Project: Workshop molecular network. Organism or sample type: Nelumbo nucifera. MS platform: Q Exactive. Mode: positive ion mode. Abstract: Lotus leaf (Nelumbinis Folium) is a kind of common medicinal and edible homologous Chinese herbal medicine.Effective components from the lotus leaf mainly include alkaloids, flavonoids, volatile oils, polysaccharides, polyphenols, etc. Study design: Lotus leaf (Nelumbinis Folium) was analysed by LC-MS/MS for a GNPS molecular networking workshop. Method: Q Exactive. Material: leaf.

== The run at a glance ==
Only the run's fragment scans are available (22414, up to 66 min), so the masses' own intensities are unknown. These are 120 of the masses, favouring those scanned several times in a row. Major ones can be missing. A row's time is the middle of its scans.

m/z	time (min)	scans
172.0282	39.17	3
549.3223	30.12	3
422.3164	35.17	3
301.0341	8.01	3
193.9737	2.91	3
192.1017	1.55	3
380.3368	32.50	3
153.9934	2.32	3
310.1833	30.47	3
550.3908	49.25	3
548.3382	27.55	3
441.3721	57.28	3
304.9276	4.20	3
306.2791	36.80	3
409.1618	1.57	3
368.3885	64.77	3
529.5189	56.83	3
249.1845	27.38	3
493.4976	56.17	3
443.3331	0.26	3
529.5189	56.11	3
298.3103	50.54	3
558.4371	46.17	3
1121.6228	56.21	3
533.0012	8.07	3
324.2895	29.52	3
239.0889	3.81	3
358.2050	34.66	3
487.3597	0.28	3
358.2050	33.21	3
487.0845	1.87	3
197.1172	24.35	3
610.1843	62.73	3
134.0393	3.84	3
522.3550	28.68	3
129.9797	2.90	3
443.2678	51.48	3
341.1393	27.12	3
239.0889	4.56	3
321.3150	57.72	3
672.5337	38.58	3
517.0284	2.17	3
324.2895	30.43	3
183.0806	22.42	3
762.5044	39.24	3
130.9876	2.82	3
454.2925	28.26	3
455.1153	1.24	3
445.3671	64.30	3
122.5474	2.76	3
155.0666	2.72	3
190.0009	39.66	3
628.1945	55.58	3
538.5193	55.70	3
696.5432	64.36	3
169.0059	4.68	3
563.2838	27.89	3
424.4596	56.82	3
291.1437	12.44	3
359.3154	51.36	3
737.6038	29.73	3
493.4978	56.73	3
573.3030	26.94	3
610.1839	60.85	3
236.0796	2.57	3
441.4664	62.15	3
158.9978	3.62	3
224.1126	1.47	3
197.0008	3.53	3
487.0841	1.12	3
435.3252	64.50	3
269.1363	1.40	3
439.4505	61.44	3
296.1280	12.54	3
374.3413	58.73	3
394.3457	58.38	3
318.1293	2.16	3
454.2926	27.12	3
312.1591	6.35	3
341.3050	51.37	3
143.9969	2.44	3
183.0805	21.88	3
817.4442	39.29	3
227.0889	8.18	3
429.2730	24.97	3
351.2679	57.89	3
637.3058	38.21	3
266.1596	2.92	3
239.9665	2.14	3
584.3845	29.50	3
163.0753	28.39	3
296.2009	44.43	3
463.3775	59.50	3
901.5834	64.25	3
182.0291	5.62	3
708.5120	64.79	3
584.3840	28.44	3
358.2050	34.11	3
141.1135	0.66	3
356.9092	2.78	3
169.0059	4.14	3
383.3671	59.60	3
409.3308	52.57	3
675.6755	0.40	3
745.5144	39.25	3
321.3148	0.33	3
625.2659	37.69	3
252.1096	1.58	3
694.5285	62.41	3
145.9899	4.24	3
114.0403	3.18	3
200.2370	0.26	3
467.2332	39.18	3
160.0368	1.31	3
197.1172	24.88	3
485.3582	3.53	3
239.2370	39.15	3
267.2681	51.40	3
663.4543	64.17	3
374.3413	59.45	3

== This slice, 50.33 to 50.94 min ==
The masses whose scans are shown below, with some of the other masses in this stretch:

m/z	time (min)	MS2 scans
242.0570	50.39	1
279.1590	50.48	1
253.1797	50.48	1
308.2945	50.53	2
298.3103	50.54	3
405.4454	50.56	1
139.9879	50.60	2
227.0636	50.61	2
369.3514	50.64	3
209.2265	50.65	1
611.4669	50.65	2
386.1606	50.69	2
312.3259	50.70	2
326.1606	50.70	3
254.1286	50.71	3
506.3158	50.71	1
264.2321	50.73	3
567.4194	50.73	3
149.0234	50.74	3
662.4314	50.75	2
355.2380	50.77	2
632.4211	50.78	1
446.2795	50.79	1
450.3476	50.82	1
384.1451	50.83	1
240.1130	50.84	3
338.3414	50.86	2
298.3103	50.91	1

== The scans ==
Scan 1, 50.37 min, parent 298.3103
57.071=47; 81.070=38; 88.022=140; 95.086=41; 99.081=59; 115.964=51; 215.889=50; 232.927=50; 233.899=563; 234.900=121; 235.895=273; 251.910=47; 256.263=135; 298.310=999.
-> C19H40NO+; most likely C19H39NO as [M+H]+. No structure assigned.

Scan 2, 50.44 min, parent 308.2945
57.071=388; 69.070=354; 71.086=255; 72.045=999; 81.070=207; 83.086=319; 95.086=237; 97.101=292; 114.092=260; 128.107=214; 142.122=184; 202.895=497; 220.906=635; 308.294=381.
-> A weak lead: FA 18:2 amide of dimethylamine, C20H37NO, [M+H]+.
Peak formulas, by exact mass: 308.294 C20H38NO+ precursor | 142.122 C8H16NO+ (loss of C12H22) | 128.107 C7H14NO+ (loss of C13H24) | 114.092 C6H12NO+ (loss of C14H26) | 97.101 C7H13+ | 95.086 C7H11+ | 83.086 C6H11+ | 81.070 C6H9+ | 72.045 C3H6NO+ | 71.086 C5H11+ | 69.070 C5H9+ | 57.071 C4H9+

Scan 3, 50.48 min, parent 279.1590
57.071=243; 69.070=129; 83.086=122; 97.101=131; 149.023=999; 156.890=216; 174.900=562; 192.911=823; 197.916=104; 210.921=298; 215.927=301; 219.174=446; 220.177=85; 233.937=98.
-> C16H23O4+; most likely C16H22O4 as [M+H]+. No structure assigned. Much of the strong signal is not assigned to this ion.

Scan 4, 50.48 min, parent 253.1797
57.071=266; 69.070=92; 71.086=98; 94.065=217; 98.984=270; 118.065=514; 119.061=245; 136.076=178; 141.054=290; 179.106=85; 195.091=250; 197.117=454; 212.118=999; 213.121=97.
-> C15H25O3+; most likely C15H24O3 as [M+H]+. No structure assigned. Much of the strong signal is not assigned to this ion.

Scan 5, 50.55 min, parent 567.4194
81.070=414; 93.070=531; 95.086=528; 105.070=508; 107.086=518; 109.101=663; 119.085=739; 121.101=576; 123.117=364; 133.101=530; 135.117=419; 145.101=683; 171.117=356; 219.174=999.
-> C40H55O2+; most likely C40H54O2 as [M+H]+. No structure assigned.
Peak formulas, by exact mass: 219.174 C15H23O+ | 171.117 C13H15+ | 145.101 C11H13+ | 135.117 C10H15+ | 133.101 C10H13+ | 123.117 C9H15+ | 121.101 C9H13+ | 119.085 C9H11+ | 109.101 C8H13+ | 107.086 C8H11+ | 105.070 C8H9+ | 95.086 C7H11+ | 93.070 C7H9+ | 81.070 C6H9+

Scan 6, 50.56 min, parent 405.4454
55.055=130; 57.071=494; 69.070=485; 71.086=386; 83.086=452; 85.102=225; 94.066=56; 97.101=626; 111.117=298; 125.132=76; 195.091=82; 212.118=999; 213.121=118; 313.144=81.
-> Tentative composition C29H57+. This ion alone may not settle the call.
Peak formulas, by exact mass: 125.132 C9H17+ | 111.117 C8H15+ | 97.101 C7H13+ | 85.102 C6H13+ | 83.086 C6H11+ | 71.086 C5H11+ | 69.070 C5H9+ | 57.071 C4H9+ | 55.055 C4H7+

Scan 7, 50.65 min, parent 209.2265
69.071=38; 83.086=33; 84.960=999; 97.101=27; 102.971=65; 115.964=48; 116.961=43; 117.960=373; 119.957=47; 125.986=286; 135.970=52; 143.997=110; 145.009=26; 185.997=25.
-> Tentative composition C15H29+. This spectrum alone may not be enough to confirm it. Much of the strong signal is not assigned to this ion.

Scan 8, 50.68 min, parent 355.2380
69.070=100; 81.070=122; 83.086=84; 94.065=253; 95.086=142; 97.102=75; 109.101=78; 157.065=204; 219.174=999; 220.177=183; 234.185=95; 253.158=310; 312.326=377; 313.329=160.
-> C22H31N2O2+; most likely C22H30N2O2 as [M+H]+. No structure assigned.
Candidates for C22H30N2O2 [M+H]+, with the chance of each: 1-[(3,5-ditert-butyl-4-hydroxyphenyl)methyl]-3-phenylurea, CC(C)(C)c1cc(CNC(=O)Nc2ccccc2)cc(C(C)(C)C)c1O (0.16) | something else (0.84)
Peak formulas, by exact mass: 253.158 C18H21O+ (loss of C4H10N2O) | 234.185 C15H24NO+ (loss of C7H7NO) | 219.174 C15H23O+ (loss of C7H8N2O) | 157.065 C11H9O+ (loss of C11H22N2O) | 109.101 C8H13+ | 97.102 C7H13+ | 95.086 C7H11+ | 94.065 C6H8N+ | 83.086 C6H11+ | 81.070 C6H9+ | 69.070 C5H9+

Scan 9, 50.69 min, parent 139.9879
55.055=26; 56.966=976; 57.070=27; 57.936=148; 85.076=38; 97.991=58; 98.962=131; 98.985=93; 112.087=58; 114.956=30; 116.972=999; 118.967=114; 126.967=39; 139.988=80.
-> Reads as inorganic or metal-containing ion.

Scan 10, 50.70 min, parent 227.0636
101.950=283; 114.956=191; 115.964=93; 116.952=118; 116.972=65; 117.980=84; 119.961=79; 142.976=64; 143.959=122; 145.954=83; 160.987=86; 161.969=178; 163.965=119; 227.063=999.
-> No confident match or formula.

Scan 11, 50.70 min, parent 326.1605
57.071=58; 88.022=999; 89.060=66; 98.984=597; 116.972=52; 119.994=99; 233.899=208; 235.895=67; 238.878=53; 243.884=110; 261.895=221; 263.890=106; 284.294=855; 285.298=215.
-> [M+H]+ of C17H27NOS2; a weak lead is CN(C)C(=S)Sc1cc(C(C)(C)C)c(O)c(C(C)(C)C)c1 or something close to it. Much of the strong signal is not assigned to this ion.

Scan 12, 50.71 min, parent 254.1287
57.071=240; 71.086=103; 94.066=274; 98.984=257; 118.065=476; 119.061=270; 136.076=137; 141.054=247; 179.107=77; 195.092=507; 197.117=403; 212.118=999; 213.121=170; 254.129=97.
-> C15H16N3O+; most likely C15H15N3O as [M+H]+. No structure assigned.
Candidates for C15H15N3O [M+H]+, with the chance of each: N-(N,N'-diphenylcarbamimidoyl)acetamide, CC(=O)NC(=Nc1ccccc1)Nc1ccccc1 (0.13) | CC(=O)N(C(N)=Nc1ccccc1)c1ccccc1 (in silico) (0.04) | something else (0.83)
Peak formulas, by exact mass: 254.129 C15H16N3O+ precursor | 212.118 C13H14N3+ (loss of C2H2O) | 195.092 C13H11N2+ (loss of C2H5NO) | 136.076 C8H10NO+ (loss of C7H6N2) | 119.061 C7H7N2+ (loss of C8H9NO) | 118.065 C8H8N+ (loss of C7H8N2O) | 94.066 C6H8N+ (loss of C9H8N2O) | 71.086 C5H11+ (loss of C10H5N3O) | 57.071 C4H9+ (loss of C11H7N3O)

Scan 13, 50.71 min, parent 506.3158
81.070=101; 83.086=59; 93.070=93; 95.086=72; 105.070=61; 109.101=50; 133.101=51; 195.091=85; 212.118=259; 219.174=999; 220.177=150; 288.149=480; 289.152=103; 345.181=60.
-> By mass alone: 133.101 C10H13+, 105.070 C8H9+, 95.086 C7H11+, 93.070 C7H9+, 83.086 C6H11+, 81.070 C6H9+.

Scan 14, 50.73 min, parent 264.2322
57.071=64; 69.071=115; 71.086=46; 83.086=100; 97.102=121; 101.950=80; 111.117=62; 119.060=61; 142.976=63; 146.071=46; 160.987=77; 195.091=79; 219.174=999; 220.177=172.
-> Ion formula C17H30NO+; adduct and structure open.
Peak formulas, by exact mass: 219.174 C15H23O+ (loss of C2H7N) | 111.117 C8H15+ (loss of C9H15NO) | 97.102 C7H13+ (loss of C10H17NO) | 83.086 C6H11+ (loss of C11H19NO) | 71.086 C5H11+ (loss of C12H19NO) | 69.071 C5H9+ (loss of C12H21NO) | 57.071 C4H9+

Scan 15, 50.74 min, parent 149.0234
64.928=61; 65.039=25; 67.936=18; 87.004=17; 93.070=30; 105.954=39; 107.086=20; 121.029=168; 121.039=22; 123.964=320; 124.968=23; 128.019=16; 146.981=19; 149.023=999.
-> Tentative composition C8H5O3+. May be an in-source fragment.

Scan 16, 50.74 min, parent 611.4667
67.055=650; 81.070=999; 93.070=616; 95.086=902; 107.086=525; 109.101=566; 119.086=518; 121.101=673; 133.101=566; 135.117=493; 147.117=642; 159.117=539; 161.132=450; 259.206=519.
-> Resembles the [M+H]+ spectrum of DG 36:6 (m/z 613.4827); the precursor differs by -H2. That gives C39H62O5 ([M+H]+). Reads as two fewer hydrogens (one more ring or double bond).
Peak formulas, by exact mass: 259.206 C18H27O+ | 161.132 C12H17+ | 159.117 C12H15+ | 147.117 C11H15+ | 135.117 C10H15+ | 133.101 C10H13+ | 121.101 C9H13+ | 119.086 C9H11+ | 109.101 C8H13+ | 107.086 C8H11+ | 95.086 C7H11+ | 93.070 C7H9+ | 81.070 C6H9+ | 67.055 C5H7+

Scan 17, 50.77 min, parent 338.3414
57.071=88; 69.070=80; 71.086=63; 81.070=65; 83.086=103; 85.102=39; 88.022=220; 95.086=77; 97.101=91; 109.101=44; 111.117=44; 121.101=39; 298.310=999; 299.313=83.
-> Ion formula C22H44NO+; adduct and structure open.
Peak formulas, by exact mass: 298.310 C19H40NO+ (loss of C3H4) | 111.117 C8H15+ | 109.101 C8H13+ | 97.101 C7H13+ | 95.086 C7H11+ | 83.086 C6H11+ | 81.070 C6H9+ | 71.086 C5H11+ | 69.070 C5H9+ | 57.071 C4H9+

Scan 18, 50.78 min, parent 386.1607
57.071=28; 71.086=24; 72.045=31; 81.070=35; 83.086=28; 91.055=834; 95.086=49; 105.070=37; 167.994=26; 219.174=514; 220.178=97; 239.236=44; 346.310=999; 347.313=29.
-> Ion formula C22H28NOS2+; adduct and structure open. This scan alone may not settle the call.
Peak formulas, by exact mass: 219.174 C15H23O+ (loss of C7H5NS2) | 95.086 C7H11+ | 91.055 C7H7+

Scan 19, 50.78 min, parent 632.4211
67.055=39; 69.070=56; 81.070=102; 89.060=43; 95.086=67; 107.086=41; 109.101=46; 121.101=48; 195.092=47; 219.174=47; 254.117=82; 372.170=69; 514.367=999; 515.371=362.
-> By mass alone: 95.086 C7H11+, 81.070 C6H9+.

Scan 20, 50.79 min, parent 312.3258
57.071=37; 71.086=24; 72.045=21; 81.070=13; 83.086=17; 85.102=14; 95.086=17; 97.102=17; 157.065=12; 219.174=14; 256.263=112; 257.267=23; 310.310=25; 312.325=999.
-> C20H42NO+; most likely C20H41NO as [M+H]+. No structure assigned.
Peak formulas, by exact mass: 312.325 C20H42NO+ precursor | 256.263 C16H34NO+ (loss of C4H8) | 97.102 C7H13+ | 95.086 C7H11+ | 85.102 C6H13+ | 83.086 C6H11+ | 81.070 C6H9+ | 72.045 C3H6NO+ | 71.086 C5H11+ | 57.071 C4H9+

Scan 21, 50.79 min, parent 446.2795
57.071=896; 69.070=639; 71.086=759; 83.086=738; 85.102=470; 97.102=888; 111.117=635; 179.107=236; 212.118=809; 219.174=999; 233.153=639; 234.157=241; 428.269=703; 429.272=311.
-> Mass differences fit H2O to 428.269. By mass alone: 111.117 C8H15+, 97.102 C7H13+, 85.102 C6H13+, 83.086 C6H11+, 69.070 C5H9+.

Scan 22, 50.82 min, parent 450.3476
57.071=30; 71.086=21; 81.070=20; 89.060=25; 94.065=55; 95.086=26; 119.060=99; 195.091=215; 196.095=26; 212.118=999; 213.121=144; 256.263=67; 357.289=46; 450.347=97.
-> C29H44N3O+; most likely C29H43N3O as [M+H]+. No structure assigned.
Candidates for C29H43N3O [M+H]+, with the chance of each: CCCCCCCCCCCCCCCC(=O)NC(=Nc1ccccc1)Nc1ccccc1 (in silico) (0.22) | something else (0.78)
Peak formulas, by exact mass: 450.347 C29H44N3O+ precursor | 256.263 C16H34NO+ (loss of C13H10N2) | 212.118 C13H14N3+ | 195.091 C13H11N2+ | 119.060 C7H7N2+ | 94.065 C6H8N+

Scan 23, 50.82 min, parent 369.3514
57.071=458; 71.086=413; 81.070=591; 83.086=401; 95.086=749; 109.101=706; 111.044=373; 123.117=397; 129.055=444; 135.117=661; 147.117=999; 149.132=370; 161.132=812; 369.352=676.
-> Ion formula C27H45+; adduct and structure open.
Peak formulas, by exact mass: 369.352 C27H45+ precursor | 161.132 C12H17+ | 149.132 C11H17+ | 147.117 C11H15+ | 135.117 C10H15+ | 123.117 C9H15+ | 109.101 C8H13+ | 95.086 C7H11+ | 83.086 C6H11+ | 81.070 C6H9+ | 71.086 C5H11+ | 57.071 C4H9+

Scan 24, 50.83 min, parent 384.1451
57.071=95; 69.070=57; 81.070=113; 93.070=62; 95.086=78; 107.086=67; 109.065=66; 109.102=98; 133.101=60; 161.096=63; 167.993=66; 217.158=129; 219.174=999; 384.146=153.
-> By mass alone: 133.101 C10H13+, 109.102 C8H13+, 109.065 C7H9O+, 107.086 C8H11+, 95.086 C7H11+, 93.070 C7H9+, 81.070 C6H9+, 69.070 C5H9+.

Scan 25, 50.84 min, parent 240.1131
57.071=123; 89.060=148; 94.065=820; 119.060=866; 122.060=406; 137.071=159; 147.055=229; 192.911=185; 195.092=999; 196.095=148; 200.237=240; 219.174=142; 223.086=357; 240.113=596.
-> C14H14N3O+; most likely C14H13N3O as [M+H]+. No structure assigned.
Peak formulas, by exact mass: 240.113 C14H14N3O+ precursor | 223.086 C14H11N2O+ (loss of NH3) | 195.092 C13H11N2+ (loss of CH3NO) | 147.055 C8H7N2O+ (loss of C6H7N) | 137.071 C7H9N2O+ (loss of C7H5N) | 122.060 C7H8NO+ (loss of C7H6N2) | 119.060 C7H7N2+ (loss of C7H7NO) | 94.065 C6H8N+ (loss of C8H6N2O) | 57.071 C4H9+ (loss of C10H5N3O)

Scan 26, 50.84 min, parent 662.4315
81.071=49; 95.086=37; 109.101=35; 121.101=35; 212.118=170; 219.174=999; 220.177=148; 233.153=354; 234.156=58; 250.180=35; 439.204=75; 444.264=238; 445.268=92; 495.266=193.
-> Tentative composition C30H64NO14+. This spectrum alone may not be enough to confirm it.
Candidates for C30H60O14 [M+NH4]+, with the chance of each: C=CCOCCOCCOCCOCCOCCOCCOCCOCCOCCOCCOCCOCCOCCOC (0.11) | something else (0.89)
Peak formulas, by exact mass: 233.153 C15H21O2+ | 219.174 C15H23O+ | 81.071 C6H9+

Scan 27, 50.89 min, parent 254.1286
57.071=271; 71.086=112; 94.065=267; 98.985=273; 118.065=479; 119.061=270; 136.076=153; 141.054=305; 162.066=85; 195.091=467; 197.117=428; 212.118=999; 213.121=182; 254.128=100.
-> C15H16N3O+; most likely C15H15N3O as [M+H]+. No structure assigned.
Candidates for C15H15N3O [M+H]+, with the chance of each: N-(N,N'-diphenylcarbamimidoyl)acetamide, CC(=O)NC(=Nc1ccccc1)Nc1ccccc1 (0.13) | CC(=O)N(C(N)=Nc1ccccc1)c1ccccc1 (in silico) (0.04) | something else (0.83)
Peak formulas, by exact mass: 254.128 C15H16N3O+ precursor | 212.118 C13H14N3+ (loss of C2H2O) | 195.091 C13H11N2+ (loss of C2H5NO) | 162.066 C8H8N3O+ (loss of C7H8) | 136.076 C8H10NO+ (loss of C7H6N2) | 119.061 C7H7N2+ (loss of C8H9NO) | 118.065 C8H8N+ (loss of C7H8N2O) | 94.065 C6H8N+ (loss of C9H8N2O) | 71.086 C5H11+ (loss of C10H5N3O) | 57.071 C4H9+ (loss of C11H7N3O)

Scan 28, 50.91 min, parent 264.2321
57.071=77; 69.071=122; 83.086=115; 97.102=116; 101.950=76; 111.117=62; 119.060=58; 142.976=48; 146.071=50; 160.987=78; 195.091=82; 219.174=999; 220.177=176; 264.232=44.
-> Ion formula C17H30NO+; adduct and structure open. Likely class: Benzene and substituted derivatives.
Peak formulas, by exact mass: 264.232 C17H30NO+ precursor | 219.174 C15H23O+ (loss of C2H7N) | 111.117 C8H15+ (loss of C9H15NO) | 97.102 C7H13+ (loss of C10H17NO) | 83.086 C6H11+ (loss of C11H19NO) | 69.071 C5H9+ (loss of C12H21NO) | 57.071 C4H9+

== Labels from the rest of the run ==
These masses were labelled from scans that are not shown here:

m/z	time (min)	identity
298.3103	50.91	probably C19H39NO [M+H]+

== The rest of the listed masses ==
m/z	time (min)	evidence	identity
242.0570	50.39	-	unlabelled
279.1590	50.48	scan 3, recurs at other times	probably C16H22O4 [M+H]+ (the spectrum may be mixed) (perhaps background, or a peak's tail)
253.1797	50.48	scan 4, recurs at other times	probably C15H24O3 [M+H]+ (the spectrum may be mixed) (perhaps background, or a peak's tail)
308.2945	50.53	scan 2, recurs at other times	tentatively FA 18:2 amide of dimethylamine, C20H37NO [M+H]+ (perhaps background, or a peak's tail)
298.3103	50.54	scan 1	probably C19H39NO [M+H]+
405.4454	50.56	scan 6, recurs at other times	tentatively C29H57+ (perhaps background, or a peak's tail)
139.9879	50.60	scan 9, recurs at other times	probably an inorganic or metal-containing ion (perhaps background, or a peak's tail)
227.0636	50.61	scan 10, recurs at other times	unlabelled (perhaps background, or a peak's tail)
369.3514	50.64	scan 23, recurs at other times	C27H45+ (perhaps background, or a peak's tail)
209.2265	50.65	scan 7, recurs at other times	tentatively C15H29+ (the spectrum may be mixed) (perhaps background, or a peak's tail)
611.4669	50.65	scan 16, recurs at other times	probably C39H62O5 [M+H]+ (perhaps background, or a peak's tail)
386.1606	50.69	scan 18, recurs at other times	probably C22H28NOS2+ (perhaps background, or a peak's tail)
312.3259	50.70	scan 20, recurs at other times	probably C20H41NO [M+H]+ (perhaps background, or a peak's tail)
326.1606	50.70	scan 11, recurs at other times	tentatively CN(C)C(=S)Sc1cc(C(C)(C)C)c(O)c(C(C)(C)C)c1 or an isomer, C17H27NOS2 [M+H]+ (the spectrum may be mixed) (perhaps background, or a peak's tail)
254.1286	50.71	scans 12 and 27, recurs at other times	probably C15H15N3O [M+H]+ (perhaps background, or a peak's tail)
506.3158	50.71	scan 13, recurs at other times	unlabelled (perhaps background, or a peak's tail)
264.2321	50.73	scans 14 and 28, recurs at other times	C17H30NO+ (perhaps background, or a peak's tail)
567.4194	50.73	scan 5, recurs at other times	probably C40H54O2 [M+H]+ (perhaps background, or a peak's tail)
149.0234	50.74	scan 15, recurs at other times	tentatively C8H5O3+ (perhaps background, or a peak's tail)
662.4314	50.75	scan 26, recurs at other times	tentatively C30H64NO14+ (perhaps background, or a peak's tail)
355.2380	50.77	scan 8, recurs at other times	probably C22H30N2O2 [M+H]+ (perhaps background, or a peak's tail)
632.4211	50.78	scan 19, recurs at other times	unlabelled (perhaps background, or a peak's tail)
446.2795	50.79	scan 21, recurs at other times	unlabelled (perhaps background, or a peak's tail)
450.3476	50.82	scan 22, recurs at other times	probably C29H43N3O [M+H]+ (perhaps background, or a peak's tail)
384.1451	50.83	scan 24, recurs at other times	unlabelled (perhaps background, or a peak's tail)
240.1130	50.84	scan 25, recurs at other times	probably C14H13N3O [M+H]+ (perhaps background, or a peak's tail)
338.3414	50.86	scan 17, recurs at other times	C22H44NO+ (perhaps background, or a peak's tail)